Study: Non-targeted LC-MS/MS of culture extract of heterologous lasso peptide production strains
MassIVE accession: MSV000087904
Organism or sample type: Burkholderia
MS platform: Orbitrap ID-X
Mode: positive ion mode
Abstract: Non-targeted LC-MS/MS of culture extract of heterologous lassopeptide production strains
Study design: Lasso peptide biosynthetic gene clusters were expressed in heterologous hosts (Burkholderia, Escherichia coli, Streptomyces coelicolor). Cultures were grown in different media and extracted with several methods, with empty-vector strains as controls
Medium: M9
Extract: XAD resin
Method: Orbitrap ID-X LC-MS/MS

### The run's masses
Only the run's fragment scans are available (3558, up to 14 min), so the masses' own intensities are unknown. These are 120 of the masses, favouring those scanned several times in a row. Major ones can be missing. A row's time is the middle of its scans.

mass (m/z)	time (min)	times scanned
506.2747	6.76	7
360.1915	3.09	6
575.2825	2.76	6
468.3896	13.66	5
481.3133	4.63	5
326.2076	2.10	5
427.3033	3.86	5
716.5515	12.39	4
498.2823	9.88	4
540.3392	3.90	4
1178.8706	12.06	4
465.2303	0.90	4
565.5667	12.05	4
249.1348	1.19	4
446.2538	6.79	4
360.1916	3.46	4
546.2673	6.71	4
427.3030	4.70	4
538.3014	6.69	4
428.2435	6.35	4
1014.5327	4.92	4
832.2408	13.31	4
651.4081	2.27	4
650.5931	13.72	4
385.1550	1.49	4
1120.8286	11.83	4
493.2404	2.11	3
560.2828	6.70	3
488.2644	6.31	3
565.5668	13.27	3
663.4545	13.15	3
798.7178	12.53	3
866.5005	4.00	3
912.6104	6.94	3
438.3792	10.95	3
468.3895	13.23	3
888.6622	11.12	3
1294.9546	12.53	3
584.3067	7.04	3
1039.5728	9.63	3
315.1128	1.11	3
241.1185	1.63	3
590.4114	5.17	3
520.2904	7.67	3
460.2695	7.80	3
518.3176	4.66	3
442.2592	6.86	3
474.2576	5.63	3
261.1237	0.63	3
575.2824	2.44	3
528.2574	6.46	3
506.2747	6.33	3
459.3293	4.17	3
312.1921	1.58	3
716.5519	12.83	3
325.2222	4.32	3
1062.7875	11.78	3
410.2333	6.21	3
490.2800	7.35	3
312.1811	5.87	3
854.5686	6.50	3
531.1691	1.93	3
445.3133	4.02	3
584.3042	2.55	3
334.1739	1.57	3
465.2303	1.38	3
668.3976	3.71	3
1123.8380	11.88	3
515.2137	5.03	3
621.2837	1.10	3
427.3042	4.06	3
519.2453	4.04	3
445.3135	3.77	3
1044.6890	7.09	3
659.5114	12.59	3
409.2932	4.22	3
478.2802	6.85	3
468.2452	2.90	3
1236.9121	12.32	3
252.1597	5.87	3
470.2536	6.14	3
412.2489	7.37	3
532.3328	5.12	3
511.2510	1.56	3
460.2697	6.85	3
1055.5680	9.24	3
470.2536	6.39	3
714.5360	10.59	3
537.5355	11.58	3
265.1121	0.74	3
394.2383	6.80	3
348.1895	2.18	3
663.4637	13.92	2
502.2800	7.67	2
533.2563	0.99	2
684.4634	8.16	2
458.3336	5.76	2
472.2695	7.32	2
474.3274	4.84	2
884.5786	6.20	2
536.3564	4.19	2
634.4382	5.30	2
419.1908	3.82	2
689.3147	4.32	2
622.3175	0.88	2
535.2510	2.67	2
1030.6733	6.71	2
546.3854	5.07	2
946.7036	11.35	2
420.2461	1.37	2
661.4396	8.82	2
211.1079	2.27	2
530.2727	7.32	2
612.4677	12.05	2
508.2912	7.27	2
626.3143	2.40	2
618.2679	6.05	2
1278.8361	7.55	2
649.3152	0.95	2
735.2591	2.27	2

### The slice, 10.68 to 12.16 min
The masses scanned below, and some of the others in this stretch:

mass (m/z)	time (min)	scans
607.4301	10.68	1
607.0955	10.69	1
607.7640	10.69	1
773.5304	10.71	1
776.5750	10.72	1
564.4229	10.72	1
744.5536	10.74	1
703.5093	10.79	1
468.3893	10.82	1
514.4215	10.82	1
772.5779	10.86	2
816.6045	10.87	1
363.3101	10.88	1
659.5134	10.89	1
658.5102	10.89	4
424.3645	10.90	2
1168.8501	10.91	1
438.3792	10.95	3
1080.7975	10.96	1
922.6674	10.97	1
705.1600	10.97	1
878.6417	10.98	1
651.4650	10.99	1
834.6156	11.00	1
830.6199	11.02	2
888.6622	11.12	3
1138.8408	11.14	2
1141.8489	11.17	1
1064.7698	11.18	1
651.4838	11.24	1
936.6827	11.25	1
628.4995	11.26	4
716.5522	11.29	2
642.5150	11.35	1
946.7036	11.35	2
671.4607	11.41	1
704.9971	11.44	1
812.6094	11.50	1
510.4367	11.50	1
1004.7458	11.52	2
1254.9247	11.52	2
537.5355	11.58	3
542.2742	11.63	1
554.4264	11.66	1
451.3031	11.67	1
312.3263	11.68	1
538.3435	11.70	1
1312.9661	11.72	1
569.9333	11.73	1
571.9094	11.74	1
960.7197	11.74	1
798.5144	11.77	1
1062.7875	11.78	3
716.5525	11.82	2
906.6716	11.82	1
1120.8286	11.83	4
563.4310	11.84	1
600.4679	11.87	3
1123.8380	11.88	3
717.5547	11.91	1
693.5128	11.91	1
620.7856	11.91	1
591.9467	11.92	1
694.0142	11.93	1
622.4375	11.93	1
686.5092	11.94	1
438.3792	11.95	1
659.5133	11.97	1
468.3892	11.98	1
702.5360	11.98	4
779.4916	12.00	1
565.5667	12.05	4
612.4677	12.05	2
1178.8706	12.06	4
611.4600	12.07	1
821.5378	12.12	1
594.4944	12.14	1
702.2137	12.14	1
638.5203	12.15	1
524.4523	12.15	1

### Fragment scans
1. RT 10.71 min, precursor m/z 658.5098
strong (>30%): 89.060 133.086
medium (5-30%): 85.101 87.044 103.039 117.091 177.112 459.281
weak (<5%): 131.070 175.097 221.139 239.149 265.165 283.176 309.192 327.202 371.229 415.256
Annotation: [M+NH4]+ of C33H68O11; a weak lead is C13-Alcohol-10-ethoxylate, CCCCCCCCCCCCCOCCOCCOCCOCCOCCOCCOCCOCCOCCOCCO or something close to it.
Ranked candidates for C33H68O11 [M+NH4]+: C13-Alcohol-10-ethoxylate, CCCCCCCCCCCCCOCCOCCOCCOCCOCCOCCOCCOCCOCCOCCO: 32% | CC(C)CCCCCCCCCCOCCOCCOCCOCCOCCOCCOCCOCCOCCOCCO: 5% | something else: 63%
Fragment ions: m/z 85.101 C6H13+ | m/z 87.044 C4H7O2+ | m/z 89.060 C4H9O2+ | m/z 103.039 C4H7O3+ | m/z 117.091 C6H13O2+ | m/z 177.112 C8H17O4+ | m/z 221.139 C10H21O5+ | m/z 459.281 C20H43O11+ (loss of C13H29N)

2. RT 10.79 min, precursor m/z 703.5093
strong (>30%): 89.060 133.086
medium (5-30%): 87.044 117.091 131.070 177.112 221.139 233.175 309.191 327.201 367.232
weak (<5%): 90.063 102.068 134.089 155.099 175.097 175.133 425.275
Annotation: Fragments with one fitting formula: 131.070 C6H11O3+, 117.091 C6H13O2+, 89.060 C4H9O2+, 87.044 C4H7O2+. Possible markers: 89.060 (polyethylene glycol unit). Formula: undetermined. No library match.

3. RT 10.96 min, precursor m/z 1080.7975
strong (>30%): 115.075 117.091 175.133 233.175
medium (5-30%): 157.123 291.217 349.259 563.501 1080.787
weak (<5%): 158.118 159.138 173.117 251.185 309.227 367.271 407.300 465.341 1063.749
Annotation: Likely formula C54H110O19 ([M+NH4]+, ion C54H114NO19+).
Ranked candidates for C54H110O19 [M+NH4]+: CC(O)COC(C)COC(C)COC(C)COC(C)COC(C)COC(C)COC(C)COC(C)COC(C)COC(C)COC(C)COC(C)COC(C)COC(C)COC(C)COC(C)COC(C)CO: 46% | something else: 54%
Fragment ions: m/z 115.075 C6H11O2+ | m/z 117.091 C6H13O2+ | m/z 157.123 C9H17O2+ | m/z 175.133 C9H19O3+ | m/z 233.175 C12H25O4+ | m/z 291.217 C15H31O5+ | m/z 349.259 C18H37O6+ | m/z 407.300 C21H43O7+ | m/z 1080.787 C54H114NO19+ precursor

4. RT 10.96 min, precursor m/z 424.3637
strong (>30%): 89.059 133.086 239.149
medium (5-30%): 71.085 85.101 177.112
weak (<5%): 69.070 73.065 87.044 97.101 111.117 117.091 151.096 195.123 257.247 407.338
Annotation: Likely Laureth-5, CCCCCCCCCCCCOCCOCCOCCOCCOCCO or a close isomer (C22H46O6, [M+NH4]+).
Fragment ions: m/z 71.085 C5H11+ | m/z 85.101 C6H13+ | m/z 151.096 C6H15O4+ | m/z 195.123 C8H19O5+ | m/z 239.149 C10H23O6+ (loss of C12H27N)

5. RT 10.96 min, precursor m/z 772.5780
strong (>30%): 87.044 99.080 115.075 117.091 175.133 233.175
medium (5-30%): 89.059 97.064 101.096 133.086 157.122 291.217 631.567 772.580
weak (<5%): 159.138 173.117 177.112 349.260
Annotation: Ion formula probably C39H82NO13+. Another ion of the same compound would help confirm this.
Fragment ions: m/z 87.044 C4H7O2+ | m/z 89.059 C4H9O2+ | m/z 97.064 C6H9O+ | m/z 99.080 C6H11O+ | m/z 101.096 C6H13O+ | m/z 115.075 C6H11O2+ | m/z 117.091 C6H13O2+ | m/z 157.122 C9H17O2+ | m/z 159.138 C9H19O2+ | m/z 175.133 C9H19O3+ | m/z 233.175 C12H25O4+ | m/z 772.580 C39H82NO13+ precursor

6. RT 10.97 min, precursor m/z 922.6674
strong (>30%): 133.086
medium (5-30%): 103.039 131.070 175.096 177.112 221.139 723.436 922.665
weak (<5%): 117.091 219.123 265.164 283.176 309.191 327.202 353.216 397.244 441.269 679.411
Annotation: Ion formula probably C45H96NO17+.
Ranked candidates for C45H92O17 [M+NH4]+: CCCCCCCCCCCCCOCCOCCOCCOCCOCCOCCOCCOCCOCCOCCOCCOCCOCCOCCOCCOCCO: 32% | something else: 68%
Fragment ions: m/z 103.039 C4H7O3+ | m/z 117.091 C6H13O2+ | m/z 131.070 C6H11O3+ | m/z 175.096 C8H15O4+ | m/z 177.112 C8H17O4+ | m/z 221.139 C10H21O5+ | m/z 309.191 C14H29O7+ | m/z 723.436 C32H67O17+ (loss of C13H29N) | m/z 922.665 C45H96NO17+ precursor

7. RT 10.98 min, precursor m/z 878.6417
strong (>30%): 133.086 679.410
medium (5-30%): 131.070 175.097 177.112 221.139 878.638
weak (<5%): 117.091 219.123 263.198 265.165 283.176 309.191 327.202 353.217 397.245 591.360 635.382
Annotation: Ion formula probably C43H92NO16+.
Ranked candidates for C43H88O16 [M+NH4]+: CCCCCCCCCCCCCOCCOCCOCCOCCOCCOCCOCCOCCOCCOCCOCCOCCOCCOCCOCCO: 32% | something else: 68%
Fragment ions: m/z 131.070 C6H11O3+ | m/z 175.097 C8H15O4+ | m/z 177.112 C8H17O4+ | m/z 221.139 C10H21O5+ | m/z 679.410 C30H63O16+ (loss of C13H29N) | m/z 878.638 C43H92NO16+ precursor

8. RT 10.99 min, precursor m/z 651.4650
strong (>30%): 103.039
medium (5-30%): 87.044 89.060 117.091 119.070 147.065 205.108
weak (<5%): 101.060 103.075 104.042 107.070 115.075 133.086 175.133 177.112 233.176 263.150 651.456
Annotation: Fragments with one fitting formula: 147.065 C6H11O4+, 119.070 C5H11O3+, 117.091 C6H13O2+, 103.039 C4H7O3+, 89.060 C4H9O2+, 87.044 C4H7O2+. Formula: undetermined. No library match.

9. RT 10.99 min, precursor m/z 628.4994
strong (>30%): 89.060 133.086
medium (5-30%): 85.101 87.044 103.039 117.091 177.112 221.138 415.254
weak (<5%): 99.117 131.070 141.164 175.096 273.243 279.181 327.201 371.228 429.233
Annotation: [M+NH4]+ of C32H66O10; a weak lead is CCCCCCCCCCCCCCOCCOCCOCCOCCOCCOCCOCCOCCOCCO or something close to it.
Fragment ions: m/z 85.101 C6H13+ | m/z 87.044 C4H7O2+ | m/z 89.060 C4H9O2+ | m/z 103.039 C4H7O3+ | m/z 117.091 C6H13O2+ | m/z 131.070 C6H11O3+ | m/z 177.112 C8H17O4+ | m/z 221.138 C10H21O5+ | m/z 415.254 C18H39O10+

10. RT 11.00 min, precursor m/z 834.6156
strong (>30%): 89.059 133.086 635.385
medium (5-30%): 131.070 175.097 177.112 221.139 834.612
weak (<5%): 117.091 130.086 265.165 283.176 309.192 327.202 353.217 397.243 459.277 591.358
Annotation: Likely formula C41H84O15 ([M+NH4]+, ion C41H88NO15+). This scan alone may not settle the call.
Ranked candidates for C41H84O15 [M+NH4]+: CCCCCCCCCCCCCOCCOCCOCCOCCOCCOCCOCCOCCOCCOCCOCCOCCOCCOCCO: 35% | CC(C)CCCCCCCCCCOCCOCCOCCOCCOCCOCCOCCOCCOCCOCCOCCOCCOCCOCCO: 3% | something else: 62%
Fragment ions: m/z 89.059 C4H9O2+ | m/z 117.091 C6H13O2+ | m/z 131.070 C6H11O3+ | m/z 175.097 C8H15O4+ | m/z 177.112 C8H17O4+ | m/z 221.139 C10H21O5+ | m/z 635.385 C28H59O15+ (loss of C13H29N) | m/z 834.612 C41H88NO15+ precursor

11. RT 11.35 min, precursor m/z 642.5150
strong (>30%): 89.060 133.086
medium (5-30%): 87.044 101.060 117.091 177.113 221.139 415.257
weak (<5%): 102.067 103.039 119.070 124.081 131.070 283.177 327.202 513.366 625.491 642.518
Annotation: Likely formula C33H68O10 ([M+NH4]+, ion C33H72NO10+).
Fragment ions: m/z 87.044 C4H7O2+ | m/z 89.060 C4H9O2+ | m/z 101.060 C5H9O2+ | m/z 117.091 C6H13O2+ | m/z 119.070 C5H11O3+ | m/z 131.070 C6H11O3+ | m/z 177.113 C8H17O4+ | m/z 221.139 C10H21O5+ | m/z 642.518 C33H72NO10+ precursor

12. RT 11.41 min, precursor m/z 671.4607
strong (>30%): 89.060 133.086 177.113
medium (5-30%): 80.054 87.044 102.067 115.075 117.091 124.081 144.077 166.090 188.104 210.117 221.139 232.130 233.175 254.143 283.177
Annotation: Fragments with one fitting formula: 144.077 C5H10N3O2+, 117.091 C6H13O2+, 115.075 C6H11O2+, 89.060 C4H9O2+, 87.044 C4H7O2+. Possible markers: 89.060 (polyethylene glycol unit). Formula: undetermined. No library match.

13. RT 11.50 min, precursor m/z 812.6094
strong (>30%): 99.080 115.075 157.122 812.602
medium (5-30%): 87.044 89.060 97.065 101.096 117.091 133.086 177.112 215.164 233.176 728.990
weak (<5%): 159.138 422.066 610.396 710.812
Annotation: Fragments with one fitting formula: 157.122 C9H17O2+, 117.091 C6H13O2+, 115.075 C6H11O2+, 101.096 C6H13O+, 99.080 C6H11O+, 97.065 C6H9O+, 89.060 C4H9O2+, 87.044 C4H7O2+. Possible markers: 89.060 (polyethylene glycol unit). Formula: undetermined. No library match.

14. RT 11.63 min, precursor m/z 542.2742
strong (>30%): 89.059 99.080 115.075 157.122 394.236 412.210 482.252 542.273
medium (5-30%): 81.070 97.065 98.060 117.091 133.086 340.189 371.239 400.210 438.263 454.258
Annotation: Mass differences fit C2H4O2 to 482.252. Fragments with one fitting formula: 157.122 C9H17O2+, 117.091 C6H13O2+, 115.075 C6H11O2+, 99.080 C6H11O+, 98.060 C5H8NO+, 97.065 C6H9O+, 89.059 C4H9O2+, 81.070 C6H9+. Possible markers: 89.059 (polyethylene glycol unit). Formula: undetermined. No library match.

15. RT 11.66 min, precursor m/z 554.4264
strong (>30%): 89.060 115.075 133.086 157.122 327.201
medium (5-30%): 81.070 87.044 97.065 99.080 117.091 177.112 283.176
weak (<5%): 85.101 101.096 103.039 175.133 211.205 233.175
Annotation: Ion formula probably C28H60NO9+.
Fragment ions: m/z 81.070 C6H9+ | m/z 85.101 C6H13+ | m/z 87.044 C4H7O2+ | m/z 89.060 C4H9O2+ | m/z 97.065 C6H9O+ | m/z 99.080 C6H11O+ | m/z 101.096 C6H13O+ | m/z 103.039 C4H7O3+ | m/z 115.075 C6H11O2+ | m/z 117.091 C6H13O2+ | m/z 157.122 C9H17O2+ | m/z 177.112 C8H17O4+ | m/z 211.205 C14H27O+ | m/z 233.175 C12H25O4+ | m/z 283.176 C12H27O7+ | m/z 327.201 C14H31O8+

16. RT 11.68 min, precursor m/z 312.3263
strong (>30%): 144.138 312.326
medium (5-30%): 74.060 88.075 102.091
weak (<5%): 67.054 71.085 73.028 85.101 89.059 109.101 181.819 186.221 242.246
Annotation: Likely formula C20H41NO ([M+H]+, ion C20H42NO+). Likely class: Fatty Acyls.
Ranked candidates for C20H41NO [M+H]+: N-dodecyloctanamide, CCCCCCCCCCCCNC(=O)CCCCCCC: 47% | something else: 53%
Fragment ions: m/z 71.085 C5H11+ | m/z 74.060 C3H8NO+ | m/z 88.075 C4H10NO+ | m/z 102.091 C5H12NO+ | m/z 144.138 C8H18NO+ (loss of C12H24) | m/z 312.326 C20H42NO+ precursor

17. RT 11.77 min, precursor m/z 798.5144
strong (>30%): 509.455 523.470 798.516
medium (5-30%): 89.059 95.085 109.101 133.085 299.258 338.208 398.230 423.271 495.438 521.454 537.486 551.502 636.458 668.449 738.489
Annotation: Level 4: C39H77NO13P+.
Fragment ions: m/z 89.059 C4H9O2+ | m/z 95.085 C7H11+ | m/z 109.101 C8H13+ | m/z 299.258 C18H35O3+ | m/z 338.208 C15H33NO5P+ | m/z 398.230 C17H37NO7P+ | m/z 509.455 C32H61O4+ | m/z 521.454 C33H61O4+ | m/z 523.470 C33H63O4+ | m/z 537.486 C34H65O4+ | m/z 551.502 C35H67O4+ | m/z 636.458 C33H67NO8P+ (loss of C6H10O5) | m/z 668.449 C33H67NO10P+ (loss of C6H10O3) | m/z 738.489 C37H73NO11P+ (loss of C2H4O2) | m/z 798.516 C39H77NO13P+ precursor

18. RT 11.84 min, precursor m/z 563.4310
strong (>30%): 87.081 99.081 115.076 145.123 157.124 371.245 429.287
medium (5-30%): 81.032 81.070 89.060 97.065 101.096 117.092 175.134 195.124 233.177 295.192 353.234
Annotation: Ion formula probably C34H59O6+.
Fragment ions: m/z 81.070 C6H9+ | m/z 87.081 C5H11O+ | m/z 97.065 C6H9O+ | m/z 99.081 C6H11O+ | m/z 101.096 C6H13O+ | m/z 115.076 C6H11O2+ | m/z 117.092 C6H13O2+

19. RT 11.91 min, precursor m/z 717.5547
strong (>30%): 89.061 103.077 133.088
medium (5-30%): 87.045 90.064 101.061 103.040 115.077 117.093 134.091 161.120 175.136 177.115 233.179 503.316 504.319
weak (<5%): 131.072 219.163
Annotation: Ion formula probably C36H78NO12+. What was isolated is the M+1 isotope of that ion.

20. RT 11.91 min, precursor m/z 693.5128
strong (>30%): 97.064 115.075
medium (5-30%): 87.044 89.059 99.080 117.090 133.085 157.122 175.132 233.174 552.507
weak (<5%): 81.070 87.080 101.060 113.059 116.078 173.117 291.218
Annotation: Fragments with one fitting formula: 157.122 C9H17O2+, 117.090 C6H13O2+, 115.075 C6H11O2+, 99.080 C6H11O+, 97.064 C6H9O+, 89.059 C4H9O2+, 87.044 C4H7O2+. Possible markers: 89.059 (polyethylene glycol unit). Formula: undetermined. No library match.

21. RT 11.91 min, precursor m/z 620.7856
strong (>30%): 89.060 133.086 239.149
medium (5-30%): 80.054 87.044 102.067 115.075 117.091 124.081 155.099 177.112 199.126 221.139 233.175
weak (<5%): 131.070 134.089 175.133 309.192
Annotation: Fragments with one fitting formula: 117.091 C6H13O2+, 115.075 C6H11O2+, 89.060 C4H9O2+, 87.044 C4H7O2+. Possible markers: 89.060 (polyethylene glycol unit). Formula: undetermined. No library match.

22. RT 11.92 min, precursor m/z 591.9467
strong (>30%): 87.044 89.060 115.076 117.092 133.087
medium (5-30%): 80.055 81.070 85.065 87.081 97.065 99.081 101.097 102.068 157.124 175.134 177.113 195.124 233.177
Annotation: Fragments with one fitting formula: 99.081 C6H11O+, 89.060 C4H9O2+, 87.081 C5H11O+, 87.044 C4H7O2+, 81.070 C6H9+. Possible markers: 89.060 (polyethylene glycol unit). Formula: undetermined. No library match.

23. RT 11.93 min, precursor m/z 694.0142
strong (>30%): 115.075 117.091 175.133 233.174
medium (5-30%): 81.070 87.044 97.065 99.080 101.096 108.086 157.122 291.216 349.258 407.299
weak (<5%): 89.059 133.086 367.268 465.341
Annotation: Fragments with one fitting formula: 157.122 C9H17O2+, 117.091 C6H13O2+, 115.075 C6H11O2+, 101.096 C6H13O+, 99.080 C6H11O+, 97.065 C6H9O+, 87.044 C4H7O2+, 81.070 C6H9+. Formula: undetermined. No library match.

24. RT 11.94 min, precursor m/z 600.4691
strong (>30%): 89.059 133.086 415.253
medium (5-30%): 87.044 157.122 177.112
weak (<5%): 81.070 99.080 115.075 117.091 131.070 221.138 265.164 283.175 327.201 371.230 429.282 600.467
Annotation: Likely Polidocanol, CCCCCCCCCCCCOCCOCCOCCOCCOCCOCCOCCOCCOCCO or a close isomer (C30H62O10, [M+NH4]+).
Fragment ions: m/z 87.044 C4H7O2+ | m/z 89.059 C4H9O2+ | m/z 115.075 C6H11O2+ | m/z 157.122 C9H17O2+ | m/z 177.112 C8H17O4+ | m/z 415.253 C18H39O10+ (loss of C12H27N) | m/z 600.467 C30H66NO10+ precursor

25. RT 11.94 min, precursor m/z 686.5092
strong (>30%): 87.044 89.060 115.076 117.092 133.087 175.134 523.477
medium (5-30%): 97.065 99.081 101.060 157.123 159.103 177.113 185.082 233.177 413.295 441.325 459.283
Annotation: Fragments with one fitting formula: 89.060 C4H9O2+, 87.044 C4H7O2+. Possible markers: 89.060 (polyethylene glycol unit). Formula: undetermined. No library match.

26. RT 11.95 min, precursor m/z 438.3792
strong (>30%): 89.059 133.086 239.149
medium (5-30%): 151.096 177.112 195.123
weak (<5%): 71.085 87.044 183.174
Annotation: Likely formula C23H48O6 ([M+NH4]+, ion C23H52NO6+).
Ranked candidates for C23H48O6 [M+NH4]+: 2-[2-[2-[2-(2-tridecoxyethoxy)ethoxy]ethoxy]ethoxy]ethanol, CCCCCCCCCCCCCOCCOCCOCCOCCOCCO: 20% | CCCCCCCCCCCC(C)OCCOCCOCCOCCOCCO (in silico): 11% | something else: 69%
Fragment ions: m/z 151.096 C6H15O4+ | m/z 195.123 C8H19O5+ | m/z 239.149 C10H23O6+ (loss of C13H29N)

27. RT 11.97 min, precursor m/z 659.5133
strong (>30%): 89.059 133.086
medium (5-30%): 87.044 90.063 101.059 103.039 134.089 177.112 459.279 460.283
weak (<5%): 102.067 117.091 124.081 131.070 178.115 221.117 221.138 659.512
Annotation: Ion formula probably C33H72NO11+. What was isolated is the M+1 isotope of that ion.

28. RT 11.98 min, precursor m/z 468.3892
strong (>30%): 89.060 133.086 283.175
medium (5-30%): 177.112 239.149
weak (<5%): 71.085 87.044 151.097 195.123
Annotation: Likely formula C24H50O7 ([M+NH4]+, ion C24H54NO7+). Likely class: Organooxygen compounds.
Ranked candidates for C24H50O7 [M+NH4]+: Hexaethylene glycol monododecyl ether, CCCCCCCCCCCCOCCOCCOCCOCCOCCOCCO: 38% | CCCCCCCCCCC(C)OCCOCCOCCOCCOCCOCCO (in silico): 5% | something else: 57%
Fragment ions: m/z 195.123 C8H19O5+ | m/z 239.149 C10H23O6+ | m/z 283.175 C12H27O7+ (loss of C12H27N)

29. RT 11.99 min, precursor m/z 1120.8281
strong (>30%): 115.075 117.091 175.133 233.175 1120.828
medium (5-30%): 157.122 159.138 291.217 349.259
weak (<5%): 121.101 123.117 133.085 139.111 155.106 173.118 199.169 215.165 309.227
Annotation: Fragments with one fitting formula: 159.138 C9H19O2+, 157.122 C9H17O2+, 117.091 C6H13O2+, 115.075 C6H11O2+. Formula: undetermined. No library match.

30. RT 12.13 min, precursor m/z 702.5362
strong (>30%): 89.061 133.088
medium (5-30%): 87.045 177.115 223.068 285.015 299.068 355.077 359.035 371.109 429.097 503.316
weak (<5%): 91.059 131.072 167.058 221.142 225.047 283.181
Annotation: Ion formula C35H76NO12+; adduct and structure open. This scan alone may not settle the call.

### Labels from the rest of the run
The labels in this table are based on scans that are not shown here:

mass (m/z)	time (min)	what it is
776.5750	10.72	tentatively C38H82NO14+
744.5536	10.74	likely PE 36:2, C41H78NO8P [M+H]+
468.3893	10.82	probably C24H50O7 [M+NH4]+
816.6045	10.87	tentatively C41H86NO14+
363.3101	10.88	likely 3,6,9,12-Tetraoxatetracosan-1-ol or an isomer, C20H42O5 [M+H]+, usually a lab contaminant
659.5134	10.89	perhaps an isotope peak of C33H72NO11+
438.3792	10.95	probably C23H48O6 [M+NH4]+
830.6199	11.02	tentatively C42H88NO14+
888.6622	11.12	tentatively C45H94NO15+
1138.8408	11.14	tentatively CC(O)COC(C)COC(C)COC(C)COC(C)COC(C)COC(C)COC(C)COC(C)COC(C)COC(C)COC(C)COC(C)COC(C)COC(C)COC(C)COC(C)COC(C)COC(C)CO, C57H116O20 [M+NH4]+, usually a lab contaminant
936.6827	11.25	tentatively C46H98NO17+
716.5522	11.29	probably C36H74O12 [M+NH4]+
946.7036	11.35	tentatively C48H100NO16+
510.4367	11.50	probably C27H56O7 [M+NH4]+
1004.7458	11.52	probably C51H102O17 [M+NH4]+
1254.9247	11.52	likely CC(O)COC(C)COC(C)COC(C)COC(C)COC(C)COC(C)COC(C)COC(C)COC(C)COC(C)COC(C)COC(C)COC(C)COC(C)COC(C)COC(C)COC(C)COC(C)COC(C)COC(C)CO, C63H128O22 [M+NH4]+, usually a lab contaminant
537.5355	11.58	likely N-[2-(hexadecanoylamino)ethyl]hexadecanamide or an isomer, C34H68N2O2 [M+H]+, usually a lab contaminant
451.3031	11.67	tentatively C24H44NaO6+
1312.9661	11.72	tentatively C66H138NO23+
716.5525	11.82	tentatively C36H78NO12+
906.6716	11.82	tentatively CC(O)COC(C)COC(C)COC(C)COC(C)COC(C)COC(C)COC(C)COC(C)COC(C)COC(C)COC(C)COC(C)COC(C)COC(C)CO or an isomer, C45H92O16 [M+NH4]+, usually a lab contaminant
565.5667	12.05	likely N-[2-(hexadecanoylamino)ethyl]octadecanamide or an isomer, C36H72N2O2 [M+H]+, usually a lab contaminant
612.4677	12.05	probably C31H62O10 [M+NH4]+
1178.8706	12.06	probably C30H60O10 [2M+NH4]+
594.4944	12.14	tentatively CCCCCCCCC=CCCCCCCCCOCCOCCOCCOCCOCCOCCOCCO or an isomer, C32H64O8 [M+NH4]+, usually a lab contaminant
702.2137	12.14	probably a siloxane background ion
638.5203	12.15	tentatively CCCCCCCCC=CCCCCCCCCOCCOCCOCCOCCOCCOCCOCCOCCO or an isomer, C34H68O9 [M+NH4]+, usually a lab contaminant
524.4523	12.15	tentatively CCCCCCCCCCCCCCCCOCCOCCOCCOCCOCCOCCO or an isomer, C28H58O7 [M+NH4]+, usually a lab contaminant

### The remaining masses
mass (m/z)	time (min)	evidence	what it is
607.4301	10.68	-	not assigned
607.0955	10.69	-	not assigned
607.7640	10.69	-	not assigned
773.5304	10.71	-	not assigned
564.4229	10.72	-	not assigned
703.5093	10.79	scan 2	not assigned
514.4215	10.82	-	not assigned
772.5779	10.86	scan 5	tentatively C39H82NO13+
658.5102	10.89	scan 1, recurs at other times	tentatively C13-Alcohol-10-ethoxylate or an isomer, C33H68O11 [M+NH4]+, usually a lab contaminant (perhaps background, or a peak's tail)
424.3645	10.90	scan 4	likely Laureth-5 or an isomer, C22H46O6 [M+NH4]+, usually a lab contaminant
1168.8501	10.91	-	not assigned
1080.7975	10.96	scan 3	probably C54H110O19 [M+NH4]+
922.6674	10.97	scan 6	tentatively C45H96NO17+
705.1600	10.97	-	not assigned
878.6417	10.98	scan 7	tentatively C43H92NO16+
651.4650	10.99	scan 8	not assigned
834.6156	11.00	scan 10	probably C41H84O15 [M+NH4]+
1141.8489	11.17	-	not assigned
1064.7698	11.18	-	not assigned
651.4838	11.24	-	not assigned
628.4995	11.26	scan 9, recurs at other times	tentatively CCCCCCCCCCCCCCOCCOCCOCCOCCOCCOCCOCCOCCOCCO or an isomer, C32H66O10 [M+NH4]+, usually a lab contaminant (perhaps background, or a peak's tail)
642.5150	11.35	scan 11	probably C33H68O10 [M+NH4]+
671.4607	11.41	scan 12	not assigned
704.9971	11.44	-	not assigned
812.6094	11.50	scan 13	not assigned
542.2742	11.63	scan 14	not assigned
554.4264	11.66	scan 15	tentatively C28H60NO9+
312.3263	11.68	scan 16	probably C20H41NO [M+H]+
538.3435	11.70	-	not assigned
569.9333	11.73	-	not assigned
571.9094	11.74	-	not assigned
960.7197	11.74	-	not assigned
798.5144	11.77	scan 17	C39H77NO13P+
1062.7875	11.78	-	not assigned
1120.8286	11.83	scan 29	not assigned
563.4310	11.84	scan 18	tentatively C34H59O6+
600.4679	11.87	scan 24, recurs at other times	likely Polidocanol or an isomer, C30H62O10 [M+NH4]+, usually a lab contaminant (perhaps background, or a peak's tail)
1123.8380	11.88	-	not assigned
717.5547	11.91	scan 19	perhaps an isotope peak of C36H78NO12+
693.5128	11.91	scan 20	not assigned
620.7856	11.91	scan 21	not assigned
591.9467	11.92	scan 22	not assigned
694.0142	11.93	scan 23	not assigned
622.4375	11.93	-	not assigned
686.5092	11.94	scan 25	not assigned
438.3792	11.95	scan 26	probably C23H48O6 [M+NH4]+
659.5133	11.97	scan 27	perhaps an isotope peak of C33H72NO11+
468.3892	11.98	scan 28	probably C24H50O7 [M+NH4]+
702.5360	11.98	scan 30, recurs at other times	probably C35H76NO12+ (perhaps background, or a peak's tail)
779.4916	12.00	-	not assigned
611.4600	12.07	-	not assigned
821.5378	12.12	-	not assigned